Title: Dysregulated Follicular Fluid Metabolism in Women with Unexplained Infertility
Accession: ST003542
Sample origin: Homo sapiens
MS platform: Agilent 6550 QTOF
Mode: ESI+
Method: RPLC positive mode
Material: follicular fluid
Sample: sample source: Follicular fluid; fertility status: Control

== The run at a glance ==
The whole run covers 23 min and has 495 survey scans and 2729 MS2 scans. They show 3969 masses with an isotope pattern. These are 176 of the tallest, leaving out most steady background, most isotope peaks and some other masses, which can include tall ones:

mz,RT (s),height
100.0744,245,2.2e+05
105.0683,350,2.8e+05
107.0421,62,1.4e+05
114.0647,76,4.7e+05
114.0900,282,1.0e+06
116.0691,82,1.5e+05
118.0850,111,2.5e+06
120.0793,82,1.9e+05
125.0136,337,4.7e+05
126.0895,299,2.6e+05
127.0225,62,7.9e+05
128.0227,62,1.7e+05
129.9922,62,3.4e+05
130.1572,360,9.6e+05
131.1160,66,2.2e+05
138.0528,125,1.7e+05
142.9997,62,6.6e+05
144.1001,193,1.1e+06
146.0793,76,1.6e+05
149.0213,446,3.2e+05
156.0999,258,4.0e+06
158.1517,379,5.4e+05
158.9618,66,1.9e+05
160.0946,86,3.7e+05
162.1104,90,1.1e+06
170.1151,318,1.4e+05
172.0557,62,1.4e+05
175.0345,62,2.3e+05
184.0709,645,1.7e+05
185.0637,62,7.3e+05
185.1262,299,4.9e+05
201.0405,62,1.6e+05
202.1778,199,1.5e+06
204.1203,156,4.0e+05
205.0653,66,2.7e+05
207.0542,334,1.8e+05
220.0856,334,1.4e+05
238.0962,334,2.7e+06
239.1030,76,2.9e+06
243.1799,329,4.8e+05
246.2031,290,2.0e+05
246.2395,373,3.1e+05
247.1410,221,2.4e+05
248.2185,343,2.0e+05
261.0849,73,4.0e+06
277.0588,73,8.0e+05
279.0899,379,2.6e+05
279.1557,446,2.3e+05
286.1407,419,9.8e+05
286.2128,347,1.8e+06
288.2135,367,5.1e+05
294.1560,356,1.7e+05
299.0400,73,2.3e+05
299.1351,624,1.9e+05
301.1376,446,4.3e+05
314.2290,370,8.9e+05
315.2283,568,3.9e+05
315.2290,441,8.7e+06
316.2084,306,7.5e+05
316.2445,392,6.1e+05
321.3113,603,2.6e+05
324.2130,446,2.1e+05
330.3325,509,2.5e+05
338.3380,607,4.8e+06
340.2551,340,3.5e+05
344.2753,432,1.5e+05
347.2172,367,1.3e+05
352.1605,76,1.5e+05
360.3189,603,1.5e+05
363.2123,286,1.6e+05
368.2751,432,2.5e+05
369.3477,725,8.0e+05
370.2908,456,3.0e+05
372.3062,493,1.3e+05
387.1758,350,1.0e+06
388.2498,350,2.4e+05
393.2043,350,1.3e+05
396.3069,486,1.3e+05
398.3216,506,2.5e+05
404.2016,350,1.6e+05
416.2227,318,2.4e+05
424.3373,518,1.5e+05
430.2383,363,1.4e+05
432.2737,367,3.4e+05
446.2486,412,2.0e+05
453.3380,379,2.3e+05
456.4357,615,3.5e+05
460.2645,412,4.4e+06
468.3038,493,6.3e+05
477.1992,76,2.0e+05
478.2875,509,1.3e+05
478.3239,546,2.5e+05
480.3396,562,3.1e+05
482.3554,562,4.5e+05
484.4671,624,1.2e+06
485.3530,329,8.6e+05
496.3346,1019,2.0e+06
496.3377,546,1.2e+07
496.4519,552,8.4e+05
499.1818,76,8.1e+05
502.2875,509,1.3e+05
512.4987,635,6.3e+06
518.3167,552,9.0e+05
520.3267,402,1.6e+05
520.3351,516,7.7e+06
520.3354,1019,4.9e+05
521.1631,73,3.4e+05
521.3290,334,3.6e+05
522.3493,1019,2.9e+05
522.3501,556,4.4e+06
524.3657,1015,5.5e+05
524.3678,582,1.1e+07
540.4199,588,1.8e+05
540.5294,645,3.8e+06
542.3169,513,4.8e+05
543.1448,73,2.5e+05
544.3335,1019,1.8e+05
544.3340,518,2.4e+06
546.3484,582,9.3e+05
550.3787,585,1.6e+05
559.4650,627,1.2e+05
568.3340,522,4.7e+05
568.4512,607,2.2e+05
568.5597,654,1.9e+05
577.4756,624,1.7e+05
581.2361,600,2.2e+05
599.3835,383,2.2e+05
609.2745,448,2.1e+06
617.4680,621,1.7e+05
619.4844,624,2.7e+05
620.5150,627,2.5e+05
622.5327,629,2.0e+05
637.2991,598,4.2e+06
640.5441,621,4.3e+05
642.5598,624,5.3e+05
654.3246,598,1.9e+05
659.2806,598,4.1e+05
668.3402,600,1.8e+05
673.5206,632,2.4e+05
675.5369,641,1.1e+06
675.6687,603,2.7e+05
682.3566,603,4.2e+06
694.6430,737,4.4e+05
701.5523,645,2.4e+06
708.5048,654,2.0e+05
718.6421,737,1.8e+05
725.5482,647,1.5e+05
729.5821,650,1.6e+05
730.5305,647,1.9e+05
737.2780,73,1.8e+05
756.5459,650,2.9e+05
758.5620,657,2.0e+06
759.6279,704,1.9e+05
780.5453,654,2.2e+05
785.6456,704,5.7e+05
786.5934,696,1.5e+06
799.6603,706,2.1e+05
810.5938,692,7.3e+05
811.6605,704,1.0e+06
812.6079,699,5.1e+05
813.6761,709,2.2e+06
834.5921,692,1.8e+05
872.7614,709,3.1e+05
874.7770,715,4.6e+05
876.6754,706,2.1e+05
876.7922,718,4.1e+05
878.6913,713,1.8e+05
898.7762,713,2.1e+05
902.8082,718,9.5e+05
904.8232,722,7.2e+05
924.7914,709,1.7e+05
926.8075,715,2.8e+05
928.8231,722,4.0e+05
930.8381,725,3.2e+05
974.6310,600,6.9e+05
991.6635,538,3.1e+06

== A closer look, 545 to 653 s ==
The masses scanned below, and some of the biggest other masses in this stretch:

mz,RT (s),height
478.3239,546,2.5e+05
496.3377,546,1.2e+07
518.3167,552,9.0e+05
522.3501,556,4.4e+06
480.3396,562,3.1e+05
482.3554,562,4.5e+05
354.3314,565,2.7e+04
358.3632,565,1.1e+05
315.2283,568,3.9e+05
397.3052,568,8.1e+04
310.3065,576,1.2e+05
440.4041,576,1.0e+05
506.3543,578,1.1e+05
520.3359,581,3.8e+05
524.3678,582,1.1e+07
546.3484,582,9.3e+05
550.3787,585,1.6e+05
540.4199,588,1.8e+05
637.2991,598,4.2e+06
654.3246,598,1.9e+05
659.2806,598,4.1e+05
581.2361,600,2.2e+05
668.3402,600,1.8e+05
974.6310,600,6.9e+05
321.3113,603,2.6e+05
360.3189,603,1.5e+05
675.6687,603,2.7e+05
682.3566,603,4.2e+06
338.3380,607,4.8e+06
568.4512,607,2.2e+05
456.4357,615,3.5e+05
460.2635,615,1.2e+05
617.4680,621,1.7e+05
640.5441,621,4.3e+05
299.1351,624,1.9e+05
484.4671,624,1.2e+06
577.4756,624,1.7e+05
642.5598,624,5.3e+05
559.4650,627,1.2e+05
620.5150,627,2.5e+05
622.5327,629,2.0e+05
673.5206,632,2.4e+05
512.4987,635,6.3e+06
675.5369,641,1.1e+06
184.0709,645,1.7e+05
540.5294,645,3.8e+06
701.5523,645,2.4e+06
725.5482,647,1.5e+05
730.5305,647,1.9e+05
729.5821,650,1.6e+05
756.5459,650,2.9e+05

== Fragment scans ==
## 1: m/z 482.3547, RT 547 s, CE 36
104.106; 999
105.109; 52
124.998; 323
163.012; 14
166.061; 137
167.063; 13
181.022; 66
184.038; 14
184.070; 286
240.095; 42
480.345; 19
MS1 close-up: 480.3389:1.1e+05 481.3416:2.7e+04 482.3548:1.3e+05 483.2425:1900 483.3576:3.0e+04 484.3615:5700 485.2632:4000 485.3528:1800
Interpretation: Probably LPC O-16:0, C24H52NO6P, as [M+H]+.
Fragment ions:
- 104.106 C5H14NO+
- 124.998 C2H6O4P+
- 166.061 C5H13NO3P+

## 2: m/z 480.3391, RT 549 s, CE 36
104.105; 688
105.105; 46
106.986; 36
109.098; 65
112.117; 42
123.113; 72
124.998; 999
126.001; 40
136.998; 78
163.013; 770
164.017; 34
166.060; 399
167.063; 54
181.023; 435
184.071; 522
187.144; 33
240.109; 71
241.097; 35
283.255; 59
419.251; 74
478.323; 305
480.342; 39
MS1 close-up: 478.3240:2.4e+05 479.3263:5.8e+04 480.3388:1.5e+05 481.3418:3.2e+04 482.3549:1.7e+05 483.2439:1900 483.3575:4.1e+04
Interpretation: Ion C24H51NO6P+, likely [M+H]+ of C24H50NO6P; structure open. Class: Glycerophospholipids.
Fragment ions:
- 104.105 C5H14NO+
- 124.998 C2H6O4P+
- 136.998 C3H6O4P+
- 166.060 C9H10O3+•
- 184.071 C5H15NO4P+
- 480.342 precursor

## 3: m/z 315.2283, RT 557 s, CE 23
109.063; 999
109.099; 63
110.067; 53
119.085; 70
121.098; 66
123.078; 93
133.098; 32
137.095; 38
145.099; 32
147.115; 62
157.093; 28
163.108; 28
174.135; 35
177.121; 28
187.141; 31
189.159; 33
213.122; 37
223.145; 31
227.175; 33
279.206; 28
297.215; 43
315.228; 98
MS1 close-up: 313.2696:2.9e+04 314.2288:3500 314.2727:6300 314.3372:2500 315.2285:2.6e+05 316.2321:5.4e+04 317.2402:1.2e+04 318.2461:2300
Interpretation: [M+H]+ of C21H30O2; a weak lead is progesterone, CC(=O)C1CCC2C3CCC4=CC(=O)CCC4(C)C3CCC12C or something close to it. Class: Steroids and steroid derivatives. This scan alone may not settle the call.
Candidates for C21H30O2 [M+H]+, with the chance of each:
- progesterone, CC(=O)C1CCC2C3CCC4=CC(=O)CCC4(C)C3CCC12C, p=47%
- CC(=O)C1CCC2C1CCC1(C)C2CCC2=CC(=O)CCC21C, p=14%
- C=C1CCC(O)CC1=CC=C1CCCC2(C)C(C(C)=O)CCC12, p=9%
- CC(C)C12CCC3C(CCC4=CC(=O)CCC43C)C1CCC2=O, p=5%
- CC(=O)C1CCC2C3CCC4=CCC(=O)CC4(C)C3CCC12C, p=3%
- something else, p=22%
Fragment ions:
- 109.063 C7H9O+
- 119.085 C9H11+
- 147.115 C11H15+
- 315.228 precursor

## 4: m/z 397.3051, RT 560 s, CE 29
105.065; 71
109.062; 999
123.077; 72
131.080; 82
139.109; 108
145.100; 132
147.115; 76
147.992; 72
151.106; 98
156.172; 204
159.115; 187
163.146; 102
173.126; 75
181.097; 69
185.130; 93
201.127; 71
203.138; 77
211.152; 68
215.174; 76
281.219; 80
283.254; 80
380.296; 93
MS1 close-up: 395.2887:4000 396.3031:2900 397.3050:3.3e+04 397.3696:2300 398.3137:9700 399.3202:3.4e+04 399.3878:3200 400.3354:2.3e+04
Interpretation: Ion formula probably C27H41O2+. This scan alone may not settle the call. Much of the strong signal is not assigned to this ion.

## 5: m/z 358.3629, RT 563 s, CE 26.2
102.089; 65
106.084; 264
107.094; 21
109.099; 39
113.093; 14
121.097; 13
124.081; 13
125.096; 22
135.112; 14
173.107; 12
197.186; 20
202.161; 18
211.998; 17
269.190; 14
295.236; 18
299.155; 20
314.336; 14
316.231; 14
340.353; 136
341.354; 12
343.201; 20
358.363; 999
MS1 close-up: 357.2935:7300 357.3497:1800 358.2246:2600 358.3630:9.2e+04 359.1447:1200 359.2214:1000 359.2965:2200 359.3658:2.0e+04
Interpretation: Neutral losses: H2O to 340.353. Fragments with one fitting formula: 125.096 C8H13O+.

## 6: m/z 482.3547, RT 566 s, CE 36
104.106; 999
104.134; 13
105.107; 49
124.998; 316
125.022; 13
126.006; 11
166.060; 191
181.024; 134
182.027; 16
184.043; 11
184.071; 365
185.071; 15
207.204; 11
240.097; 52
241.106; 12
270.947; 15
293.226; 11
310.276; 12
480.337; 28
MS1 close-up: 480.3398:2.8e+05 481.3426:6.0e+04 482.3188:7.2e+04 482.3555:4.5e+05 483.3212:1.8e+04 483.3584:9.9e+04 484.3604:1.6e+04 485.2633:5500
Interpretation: Probably LPC O-16:0, C24H52NO6P, as [M+H]+.
Fragment ions:
- 104.106 C5H14NO+
- 124.998 C2H6O4P+
- 181.024 C5H10O5P+
- 184.071 C5H15NO4P+
- 240.097 C8H19NO5P+

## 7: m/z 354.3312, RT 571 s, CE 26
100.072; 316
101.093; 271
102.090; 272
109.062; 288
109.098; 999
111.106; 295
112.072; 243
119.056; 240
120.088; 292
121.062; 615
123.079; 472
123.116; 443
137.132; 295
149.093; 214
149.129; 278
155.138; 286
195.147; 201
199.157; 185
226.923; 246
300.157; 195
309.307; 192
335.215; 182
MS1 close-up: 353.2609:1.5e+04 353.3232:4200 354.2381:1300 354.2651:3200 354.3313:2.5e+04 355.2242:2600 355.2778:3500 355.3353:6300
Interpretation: Fragments with one fitting formula: 137.132 C10H17+, 123.116 C9H15+.

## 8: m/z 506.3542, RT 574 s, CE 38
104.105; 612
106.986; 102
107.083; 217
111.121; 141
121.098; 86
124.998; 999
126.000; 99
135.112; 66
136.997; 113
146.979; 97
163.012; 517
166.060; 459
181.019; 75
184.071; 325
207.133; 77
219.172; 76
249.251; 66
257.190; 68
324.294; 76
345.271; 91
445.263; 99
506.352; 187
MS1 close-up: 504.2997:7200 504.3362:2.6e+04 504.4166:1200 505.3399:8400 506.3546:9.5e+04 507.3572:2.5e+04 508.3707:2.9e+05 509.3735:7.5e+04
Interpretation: Ion formula probably C26H53NO6P+. This scan alone may not settle the call. Much of the strong signal is not assigned to this ion.

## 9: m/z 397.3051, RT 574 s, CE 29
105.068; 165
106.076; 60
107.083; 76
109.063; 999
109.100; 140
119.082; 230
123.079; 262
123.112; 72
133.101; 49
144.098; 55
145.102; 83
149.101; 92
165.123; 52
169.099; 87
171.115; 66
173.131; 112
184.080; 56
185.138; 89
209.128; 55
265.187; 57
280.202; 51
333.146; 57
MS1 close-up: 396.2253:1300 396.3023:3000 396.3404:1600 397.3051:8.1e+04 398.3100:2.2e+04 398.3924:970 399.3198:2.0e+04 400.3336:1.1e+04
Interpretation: Ion formula probably C27H41O2+. This scan alone may not settle the call.
Fragment ions:
- 109.063 C7H9O+
- 109.100 C8H13+
- 123.079 C8H11O+
- 133.101 C10H13+
- 169.099 C13H13+
- 171.115 C13H15+
- 173.131 C13H17+

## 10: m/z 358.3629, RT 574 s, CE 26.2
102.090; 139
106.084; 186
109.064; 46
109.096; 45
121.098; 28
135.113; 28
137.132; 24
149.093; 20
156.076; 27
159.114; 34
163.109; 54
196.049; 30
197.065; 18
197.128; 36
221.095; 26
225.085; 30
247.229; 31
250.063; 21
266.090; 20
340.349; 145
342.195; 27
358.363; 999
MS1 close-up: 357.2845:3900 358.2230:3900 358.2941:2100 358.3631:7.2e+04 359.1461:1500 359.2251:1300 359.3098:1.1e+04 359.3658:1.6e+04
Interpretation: Fragments with one fitting formula: 137.132 C10H17+.

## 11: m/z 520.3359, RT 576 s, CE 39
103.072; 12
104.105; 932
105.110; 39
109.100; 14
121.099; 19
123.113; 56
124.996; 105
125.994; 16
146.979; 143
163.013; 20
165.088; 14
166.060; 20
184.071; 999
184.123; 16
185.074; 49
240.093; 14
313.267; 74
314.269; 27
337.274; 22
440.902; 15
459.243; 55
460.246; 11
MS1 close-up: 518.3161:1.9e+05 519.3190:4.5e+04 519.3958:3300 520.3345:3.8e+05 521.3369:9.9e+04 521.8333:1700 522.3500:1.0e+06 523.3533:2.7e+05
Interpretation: Ion C26H51NO7P+, likely [M+H]+ of C26H50NO7P; structure open. Class: Glycerophospholipids. This scan alone may not settle the call.
Fragment ions:
- 104.105 C5H14NO+
- 184.071 C5H15NO4P+

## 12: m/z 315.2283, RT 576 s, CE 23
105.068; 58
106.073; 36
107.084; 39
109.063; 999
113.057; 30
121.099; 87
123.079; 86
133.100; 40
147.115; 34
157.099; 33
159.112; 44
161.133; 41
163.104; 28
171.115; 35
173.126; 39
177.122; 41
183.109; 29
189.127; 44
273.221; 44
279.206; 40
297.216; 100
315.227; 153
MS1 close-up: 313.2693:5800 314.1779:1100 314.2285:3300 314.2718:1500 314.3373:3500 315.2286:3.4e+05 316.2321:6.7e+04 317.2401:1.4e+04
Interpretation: [M+H]+ of C21H30O2; a weak lead is progesterone, CC(=O)C1CCC2C3CCC4=CC(=O)CCC4(C)C3CCC12C or something close to it. Class: Steroids and steroid derivatives. This scan alone may not settle the call.
Candidates for C21H30O2 [M+H]+, with the chance of each:
- progesterone, CC(=O)C1CCC2C3CCC4=CC(=O)CCC4(C)C3CCC12C, p=47%
- CC(=O)C1CCC2C1CCC1(C)C2CCC2=CC(=O)CCC21C, p=14%
- C=C1CCC(O)CC1=CC=C1CCCC2(C)C(C(C)=O)CCC12, p=9%
- CC(C)C12CCC3C(CCC4=CC(=O)CCC43C)C1CCC2=O, p=5%
- CC(=O)C1CCC2C3CCC4=CCC(=O)CC4(C)C3CCC12C, p=3%
- something else, p=22%
Fragment ions:
- 109.063 C7H9O+
- 123.079 C8H11O+
- 189.127 C13H17O+
- 315.227 precursor

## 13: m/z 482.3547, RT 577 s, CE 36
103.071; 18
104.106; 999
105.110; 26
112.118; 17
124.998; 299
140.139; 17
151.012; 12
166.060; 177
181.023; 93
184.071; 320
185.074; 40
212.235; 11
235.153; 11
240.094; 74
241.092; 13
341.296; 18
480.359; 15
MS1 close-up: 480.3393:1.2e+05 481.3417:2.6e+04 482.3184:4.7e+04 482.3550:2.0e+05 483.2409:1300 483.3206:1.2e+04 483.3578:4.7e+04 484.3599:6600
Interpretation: Probably LPC O-16:0, C24H52NO6P, as [M+H]+.
Fragment ions:
- 104.106 C5H14NO+
- 124.998 C2H6O4P+
- 184.071 C5H15NO4P+

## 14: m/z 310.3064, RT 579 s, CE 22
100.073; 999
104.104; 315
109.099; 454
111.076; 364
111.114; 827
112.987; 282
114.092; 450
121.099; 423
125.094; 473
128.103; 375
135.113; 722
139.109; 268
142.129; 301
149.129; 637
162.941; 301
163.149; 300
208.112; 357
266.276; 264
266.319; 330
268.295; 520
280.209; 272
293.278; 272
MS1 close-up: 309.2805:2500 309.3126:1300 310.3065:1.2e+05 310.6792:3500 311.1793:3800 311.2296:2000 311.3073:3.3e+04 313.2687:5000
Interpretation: Ion formula probably C20H40NO+. This scan alone may not settle the call. Much of the strong signal is not assigned to this ion.

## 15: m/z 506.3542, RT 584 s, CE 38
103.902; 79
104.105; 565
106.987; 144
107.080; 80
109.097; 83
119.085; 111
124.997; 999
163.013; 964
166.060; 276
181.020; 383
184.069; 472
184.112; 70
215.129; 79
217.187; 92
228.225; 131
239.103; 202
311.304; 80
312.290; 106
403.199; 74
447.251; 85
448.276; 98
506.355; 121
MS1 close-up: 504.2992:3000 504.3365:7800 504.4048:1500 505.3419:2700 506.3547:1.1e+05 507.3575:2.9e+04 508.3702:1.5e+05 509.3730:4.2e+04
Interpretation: Composition C26H53NO6P+; not identified further. This scan alone may not settle the call.

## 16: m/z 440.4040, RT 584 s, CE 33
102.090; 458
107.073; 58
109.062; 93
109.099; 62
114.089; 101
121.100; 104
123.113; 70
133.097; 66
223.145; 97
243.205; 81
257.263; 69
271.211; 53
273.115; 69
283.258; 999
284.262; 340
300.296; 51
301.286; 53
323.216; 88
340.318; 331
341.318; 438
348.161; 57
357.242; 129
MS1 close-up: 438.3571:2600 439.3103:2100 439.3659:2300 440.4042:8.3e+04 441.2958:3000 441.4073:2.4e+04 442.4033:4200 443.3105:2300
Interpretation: Ion formula probably C27H54NO3+. This scan alone may not settle the call. Much of the strong signal is not assigned to this ion.

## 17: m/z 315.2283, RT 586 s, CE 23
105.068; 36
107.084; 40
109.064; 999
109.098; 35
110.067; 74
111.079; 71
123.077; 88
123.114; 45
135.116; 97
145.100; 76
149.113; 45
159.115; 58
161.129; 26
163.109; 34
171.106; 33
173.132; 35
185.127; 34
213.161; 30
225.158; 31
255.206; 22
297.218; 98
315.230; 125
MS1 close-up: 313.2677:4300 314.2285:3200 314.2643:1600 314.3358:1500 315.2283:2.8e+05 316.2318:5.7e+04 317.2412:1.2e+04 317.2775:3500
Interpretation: Tentatively progesterone, CC(=O)C1CCC2C3CCC4=CC(=O)CCC4(C)C3CCC12C (C21H30O2, [M+H]+). Class: Steroids and steroid derivatives.
Candidates for C21H30O2 [M+H]+, with the chance of each:
- progesterone, CC(=O)C1CCC2C3CCC4=CC(=O)CCC4(C)C3CCC12C, p=57%
- C=C1CCC(O)CC1=CC=C1CCCC2(C)C(C(C)=O)CCC12, p=8%
- CC(=O)C1CCC2C1CCC1(C)C2CCC2=CC(=O)CCC21C, p=7%
- CC(C)C12CCC3C(CCC4=CC(=O)CCC43C)C1CCC2=O, p=4%
- something else, p=24%
Fragment ions:
- 109.064 C7H9O+
- 111.079 C7H11O+
- 135.116 C10H15+
- 145.100 C11H13+
- 159.115 C12H15+
- 297.218 C21H29O+ (loss of H2O)
- 315.230 precursor

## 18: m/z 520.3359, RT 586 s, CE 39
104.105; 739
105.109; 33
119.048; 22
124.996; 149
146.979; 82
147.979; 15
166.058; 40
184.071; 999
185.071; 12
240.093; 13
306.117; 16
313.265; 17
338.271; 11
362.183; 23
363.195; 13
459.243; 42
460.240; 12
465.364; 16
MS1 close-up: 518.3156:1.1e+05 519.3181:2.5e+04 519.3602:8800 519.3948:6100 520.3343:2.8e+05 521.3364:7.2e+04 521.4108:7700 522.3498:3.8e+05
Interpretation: Ion C26H51NO7P+, likely [M+H]+ of C26H50NO7P; structure open. Class: Glycerophospholipids.
Fragment ions:
- 104.105 C5H14NO+

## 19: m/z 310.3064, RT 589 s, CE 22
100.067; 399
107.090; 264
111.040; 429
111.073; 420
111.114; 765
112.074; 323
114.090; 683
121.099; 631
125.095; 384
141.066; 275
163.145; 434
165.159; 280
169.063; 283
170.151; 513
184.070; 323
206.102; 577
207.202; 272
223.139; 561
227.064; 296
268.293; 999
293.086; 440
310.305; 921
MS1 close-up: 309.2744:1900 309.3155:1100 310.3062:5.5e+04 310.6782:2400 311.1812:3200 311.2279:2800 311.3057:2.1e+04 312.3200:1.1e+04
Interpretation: No confident match or formula.

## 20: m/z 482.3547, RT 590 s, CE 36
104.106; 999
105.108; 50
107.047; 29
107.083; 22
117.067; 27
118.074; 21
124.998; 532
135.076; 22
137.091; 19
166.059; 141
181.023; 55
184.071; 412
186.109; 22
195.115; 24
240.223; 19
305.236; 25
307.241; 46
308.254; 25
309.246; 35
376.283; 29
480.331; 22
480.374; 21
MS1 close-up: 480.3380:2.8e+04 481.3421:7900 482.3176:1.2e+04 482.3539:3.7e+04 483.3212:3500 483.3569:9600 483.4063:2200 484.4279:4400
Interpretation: Tentatively the lipid LPC O-16:0 (C24H52NO6P, [M+H]+). This scan alone may not settle the call.
Fragment ions:
- 104.106 C5H14NO+
- 184.071 C5H15NO4P+

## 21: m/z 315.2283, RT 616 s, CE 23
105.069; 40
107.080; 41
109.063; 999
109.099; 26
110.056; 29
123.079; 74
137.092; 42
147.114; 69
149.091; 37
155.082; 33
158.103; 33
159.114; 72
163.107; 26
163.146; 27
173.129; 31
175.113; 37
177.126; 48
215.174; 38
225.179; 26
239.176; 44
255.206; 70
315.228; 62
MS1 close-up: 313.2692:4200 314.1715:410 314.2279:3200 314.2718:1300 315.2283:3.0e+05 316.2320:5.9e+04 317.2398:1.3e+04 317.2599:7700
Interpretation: [M+H]+ of C21H30O2; a weak lead is progesterone, CC(=O)C1CCC2C3CCC4=CC(=O)CCC4(C)C3CCC12C or something close to it. This spectrum alone may not be enough to confirm it.
Candidates for C21H30O2 [M+H]+, with the chance of each:
- progesterone, CC(=O)C1CCC2C3CCC4=CC(=O)CCC4(C)C3CCC12C, p=38%
- C=C1CCC(O)CC1=CC=C1CCCC2(C)C(C(C)=O)CCC12, p=5%
- CC(=O)C1CCC2C1CCC1(C)C2CCC2=CC(=O)CCC21C, p=4%
- CC(C)C12CCC3C(CCC4=CC(=O)CCC43C)C1CCC2=O, p=3%
- something else, p=50%
Fragment ions:
- 109.063 C7H9O+
- 123.079 C8H11O+
- 177.126 C12H17O+
- 315.228 precursor

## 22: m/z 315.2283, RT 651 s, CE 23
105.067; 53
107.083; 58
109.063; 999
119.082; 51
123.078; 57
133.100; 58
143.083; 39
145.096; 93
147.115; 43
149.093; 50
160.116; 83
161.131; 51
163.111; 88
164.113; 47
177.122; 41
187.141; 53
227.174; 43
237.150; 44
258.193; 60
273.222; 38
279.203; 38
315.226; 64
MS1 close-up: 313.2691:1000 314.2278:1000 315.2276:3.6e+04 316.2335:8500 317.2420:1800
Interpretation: Composition C21H31O2+; not identified further. This scan alone may not settle the call.
Fragment ions:
- 109.063 C7H9O+
- 123.078 C8H11O+
- 133.100 C10H13+
- 147.115 C11H15+
- 161.131 C12H17+
- 315.226 precursor

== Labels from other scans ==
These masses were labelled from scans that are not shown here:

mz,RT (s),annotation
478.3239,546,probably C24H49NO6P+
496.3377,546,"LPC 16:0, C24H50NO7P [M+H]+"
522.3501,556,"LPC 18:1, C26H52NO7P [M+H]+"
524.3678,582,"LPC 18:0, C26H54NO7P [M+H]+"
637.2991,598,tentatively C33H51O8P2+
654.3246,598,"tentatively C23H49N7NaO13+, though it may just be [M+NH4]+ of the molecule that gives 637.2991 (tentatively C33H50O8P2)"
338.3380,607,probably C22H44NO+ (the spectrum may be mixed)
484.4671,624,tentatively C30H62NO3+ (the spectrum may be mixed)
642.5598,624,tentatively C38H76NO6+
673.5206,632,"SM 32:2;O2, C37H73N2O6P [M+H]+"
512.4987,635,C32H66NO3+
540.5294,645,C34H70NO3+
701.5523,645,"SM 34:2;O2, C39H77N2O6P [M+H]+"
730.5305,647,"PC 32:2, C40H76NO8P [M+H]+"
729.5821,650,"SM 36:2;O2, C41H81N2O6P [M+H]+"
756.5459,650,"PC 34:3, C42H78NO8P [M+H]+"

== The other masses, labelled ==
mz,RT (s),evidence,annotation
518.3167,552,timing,probably [M+Na]+ of the molecule that gives 496.3377 (LPC 16:0)
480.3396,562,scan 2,probably C24H50NO6P [M+H]+
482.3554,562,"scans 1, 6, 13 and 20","likely LPC O-16:0, C24H52NO6P [M+H]+"
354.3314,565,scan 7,unlabelled
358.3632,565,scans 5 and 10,unlabelled
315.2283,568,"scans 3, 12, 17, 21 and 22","tentatively progesterone or an isomer, C21H30O2 [M+H]+"
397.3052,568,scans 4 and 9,tentatively C27H41O2+ (the spectrum may be mixed)
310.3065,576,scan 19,unlabelled
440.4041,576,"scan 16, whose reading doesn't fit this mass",unlabelled
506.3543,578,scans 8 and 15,tentatively C26H53NO6P+ (the spectrum may be mixed)
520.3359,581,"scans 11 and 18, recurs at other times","probably C26H50NO7P [M+H]+ (perhaps background, or a peak's tail)"
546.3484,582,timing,probably [M+Na]+ of the molecule that gives 524.3678 (LPC 18:0)
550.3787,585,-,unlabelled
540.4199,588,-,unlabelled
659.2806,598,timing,probably [M+Na]+ of the molecule that gives 637.2991 (tentatively C33H50O8P2)
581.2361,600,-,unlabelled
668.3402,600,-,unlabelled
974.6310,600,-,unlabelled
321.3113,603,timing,probably [M+H-NH3]+ of the molecule that gives 338.3380 (C22H43NO)
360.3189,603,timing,probably [M+Na]+ of the molecule that gives 338.3380 (C22H43NO)
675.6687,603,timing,probably [2M+H]+ of the molecule that gives 338.3380 (C22H43NO)
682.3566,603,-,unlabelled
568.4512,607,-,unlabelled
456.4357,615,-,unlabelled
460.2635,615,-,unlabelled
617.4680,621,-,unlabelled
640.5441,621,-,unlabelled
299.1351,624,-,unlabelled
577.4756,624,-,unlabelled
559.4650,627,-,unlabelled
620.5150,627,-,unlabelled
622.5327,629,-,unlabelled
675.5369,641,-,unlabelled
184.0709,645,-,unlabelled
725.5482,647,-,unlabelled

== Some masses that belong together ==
- At 546 s, 2 masses probably come from one molecule, LPC 16:0 (C24H50NO7P): 496.3377 [M+H]+ and 518.3167 [M+Na]+.
- At 582 s, 2 masses probably come from one molecule, LPC 18:0 (C26H54NO7P): 524.3678 [M+H]+ and 546.3484 [M+Na]+.
- At 598 s, 2 masses probably come from one molecule, C33H50O8P2: 637.2991 [M+H]+ and 659.2806 [M+Na]+.
- At 607 s, 4 masses probably come from one molecule, C22H43NO: 338.3380 [M+H]+, 360.3189 [M+Na]+, 675.6687 [2M+H]+ and 321.3113 [M+H-NH3]+.